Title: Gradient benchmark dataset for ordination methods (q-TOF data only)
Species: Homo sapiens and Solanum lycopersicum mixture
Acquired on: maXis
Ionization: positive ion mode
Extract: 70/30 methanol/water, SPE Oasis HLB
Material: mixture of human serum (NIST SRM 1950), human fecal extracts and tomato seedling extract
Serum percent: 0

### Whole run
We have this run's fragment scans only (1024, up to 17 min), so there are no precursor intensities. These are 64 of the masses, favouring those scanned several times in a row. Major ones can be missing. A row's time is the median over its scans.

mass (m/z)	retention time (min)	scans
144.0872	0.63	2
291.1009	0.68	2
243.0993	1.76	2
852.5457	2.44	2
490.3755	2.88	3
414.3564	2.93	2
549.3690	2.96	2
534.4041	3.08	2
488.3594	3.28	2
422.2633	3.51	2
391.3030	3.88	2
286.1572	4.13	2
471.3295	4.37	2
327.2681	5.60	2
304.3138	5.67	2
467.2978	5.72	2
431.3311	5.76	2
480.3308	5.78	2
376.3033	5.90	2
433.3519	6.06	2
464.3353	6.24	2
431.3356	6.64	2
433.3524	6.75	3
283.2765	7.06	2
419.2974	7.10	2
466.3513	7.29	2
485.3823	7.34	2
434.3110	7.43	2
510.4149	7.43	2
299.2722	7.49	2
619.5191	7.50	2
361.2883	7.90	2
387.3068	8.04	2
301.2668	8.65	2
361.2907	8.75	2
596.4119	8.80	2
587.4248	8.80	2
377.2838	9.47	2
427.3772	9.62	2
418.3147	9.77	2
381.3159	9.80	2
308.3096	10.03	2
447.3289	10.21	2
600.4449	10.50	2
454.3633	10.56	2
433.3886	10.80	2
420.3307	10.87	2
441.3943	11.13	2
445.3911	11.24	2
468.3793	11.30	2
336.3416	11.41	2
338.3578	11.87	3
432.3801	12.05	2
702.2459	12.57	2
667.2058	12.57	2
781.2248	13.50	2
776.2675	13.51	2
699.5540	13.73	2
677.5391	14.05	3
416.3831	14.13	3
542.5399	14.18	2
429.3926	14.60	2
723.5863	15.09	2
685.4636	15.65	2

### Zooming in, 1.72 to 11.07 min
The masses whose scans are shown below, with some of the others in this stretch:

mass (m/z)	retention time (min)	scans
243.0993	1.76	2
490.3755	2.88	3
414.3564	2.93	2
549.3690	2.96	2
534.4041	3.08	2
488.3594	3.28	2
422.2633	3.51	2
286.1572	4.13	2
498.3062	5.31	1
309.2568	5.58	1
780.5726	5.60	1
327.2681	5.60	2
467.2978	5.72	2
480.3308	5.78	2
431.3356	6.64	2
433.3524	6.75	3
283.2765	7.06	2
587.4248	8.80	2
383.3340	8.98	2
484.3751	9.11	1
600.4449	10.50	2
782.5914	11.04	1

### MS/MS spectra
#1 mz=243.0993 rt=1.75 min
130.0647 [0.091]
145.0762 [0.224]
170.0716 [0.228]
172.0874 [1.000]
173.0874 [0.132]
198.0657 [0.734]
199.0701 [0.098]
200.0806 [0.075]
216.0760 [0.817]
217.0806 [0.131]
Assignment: Ion C11H11N6O+, likely [M+H]+ of C11H10N6O; structure open. Estimated probability 0.71.
Peak assignments: 145.0762 = C9H9N2+; 170.0716 = C10H8N3+; 172.0874 = C10H10N3+

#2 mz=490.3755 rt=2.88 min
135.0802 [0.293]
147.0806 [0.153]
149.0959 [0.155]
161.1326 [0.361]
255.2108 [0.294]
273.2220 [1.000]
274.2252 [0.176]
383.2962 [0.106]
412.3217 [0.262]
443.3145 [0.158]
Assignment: Best ion formula, uncertain: C26H52NO7+. This spectrum alone may not be enough to confirm it. Estimated probability 0.55.
Peak assignments: 135.0802 = C9H11O+; 147.0806 = C10H11O+; 149.0959 = C10H13O+; 161.1326 = C12H17+; 255.2108 = C19H27+

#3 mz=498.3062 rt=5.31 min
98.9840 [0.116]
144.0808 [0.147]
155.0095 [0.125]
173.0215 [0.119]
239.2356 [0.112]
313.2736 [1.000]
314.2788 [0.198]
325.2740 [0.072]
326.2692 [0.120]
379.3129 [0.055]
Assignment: Best ion formula, uncertain: C22H40N7O6+. This spectrum alone may not be enough to confirm it. Estimated probability 0.67.
Peak assignments: 144.0808 = C10H10N+; 155.0095 = C5H3N2O4+; 239.2356 = C16H31O+
Ranked candidates for C22H39N7O6 [M+H]+: 0.08 CC(C)CC(NC(=O)C(CCCNC(=N)N)NC(=O)C1CCC(=O)N1)C(=O)NC(C(=O)O)C(C)C (in silico); 0.03 CCC(C)C(NC(=O)C(CCCNC(=N)N)NC(=O)C1CCC(=O)N1)C(=O)NC(C(=O)O)C(C)C (in silico); 0.89 none of these

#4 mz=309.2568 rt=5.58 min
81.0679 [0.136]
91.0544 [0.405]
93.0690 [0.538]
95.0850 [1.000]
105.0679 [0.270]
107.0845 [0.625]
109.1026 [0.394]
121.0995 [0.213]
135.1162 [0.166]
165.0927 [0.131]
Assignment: Best ion formula, uncertain: C21H34Na+. Another ion of the same compound would help confirm this. Estimated probability 0.52.
Peak assignments: 91.0544 = C7H7+; 109.1026 = C8H13+

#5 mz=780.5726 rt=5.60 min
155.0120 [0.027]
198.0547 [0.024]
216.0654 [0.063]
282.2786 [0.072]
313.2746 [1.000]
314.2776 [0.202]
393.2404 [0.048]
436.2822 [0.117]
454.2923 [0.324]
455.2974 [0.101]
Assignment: Best ion formula, uncertain: C41H83NO10P+. Estimated probability 0.74.
Peak assignments: 282.2786 = C18H36NO+; 313.2746 = C19H37O3+; 436.2822 = C21H43NO6P+; 454.2923 = C21H45NO7P+

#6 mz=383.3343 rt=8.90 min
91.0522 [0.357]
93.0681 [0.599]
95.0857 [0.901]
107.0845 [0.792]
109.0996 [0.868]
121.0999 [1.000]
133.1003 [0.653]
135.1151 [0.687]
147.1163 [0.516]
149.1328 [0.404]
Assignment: Best ion formula, uncertain: C27H43O+. Estimated probability 0.67.
Peak assignments: 93.0681 = C7H9+; 95.0857 = C7H11+; 107.0845 = C8H11+; 109.0996 = C8H13+; 121.0999 = C9H13+; 133.1003 = C10H13+; 135.1151 = C10H15+; 147.1163 = C11H15+; 149.1328 = C11H17+

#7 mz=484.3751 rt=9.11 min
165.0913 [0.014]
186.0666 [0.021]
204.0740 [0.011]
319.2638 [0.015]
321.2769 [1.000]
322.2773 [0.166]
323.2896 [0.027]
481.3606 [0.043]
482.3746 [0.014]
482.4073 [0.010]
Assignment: Best ion formula, uncertain: C29H51NNaO3+. Another ion of the same compound would help confirm this. Estimated probability 0.79.

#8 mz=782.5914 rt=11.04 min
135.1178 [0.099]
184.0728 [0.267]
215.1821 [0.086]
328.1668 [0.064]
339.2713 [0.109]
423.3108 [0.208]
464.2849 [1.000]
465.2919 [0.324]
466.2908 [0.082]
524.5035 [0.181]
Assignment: Best ion formula, uncertain: C48H80NO7+. Another ion of the same compound would help confirm this. Estimated probability 0.50.
Peak assignments: 135.1178 = C10H15+; 339.2713 = C24H35O+; 423.3108 = C25H43O5+; 524.5035 = C33H66NO3+

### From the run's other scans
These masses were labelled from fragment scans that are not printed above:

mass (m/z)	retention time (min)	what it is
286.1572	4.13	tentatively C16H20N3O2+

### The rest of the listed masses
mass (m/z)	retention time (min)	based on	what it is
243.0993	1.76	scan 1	probably C11H10N6O [M+H]+
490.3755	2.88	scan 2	tentatively C26H52NO7+
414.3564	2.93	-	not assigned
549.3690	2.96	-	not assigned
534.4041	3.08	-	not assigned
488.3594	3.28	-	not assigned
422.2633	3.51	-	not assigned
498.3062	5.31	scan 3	tentatively C22H40N7O6+
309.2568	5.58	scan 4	tentatively C21H34Na+
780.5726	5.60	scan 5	tentatively C41H83NO10P+
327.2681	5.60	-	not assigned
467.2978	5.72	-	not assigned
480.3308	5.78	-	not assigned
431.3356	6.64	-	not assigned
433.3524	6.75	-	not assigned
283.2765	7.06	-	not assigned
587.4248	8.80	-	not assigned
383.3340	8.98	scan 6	tentatively C27H43O+
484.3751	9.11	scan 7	tentatively C29H51NNaO3+
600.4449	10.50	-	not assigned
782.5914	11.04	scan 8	tentatively C48H80NO7+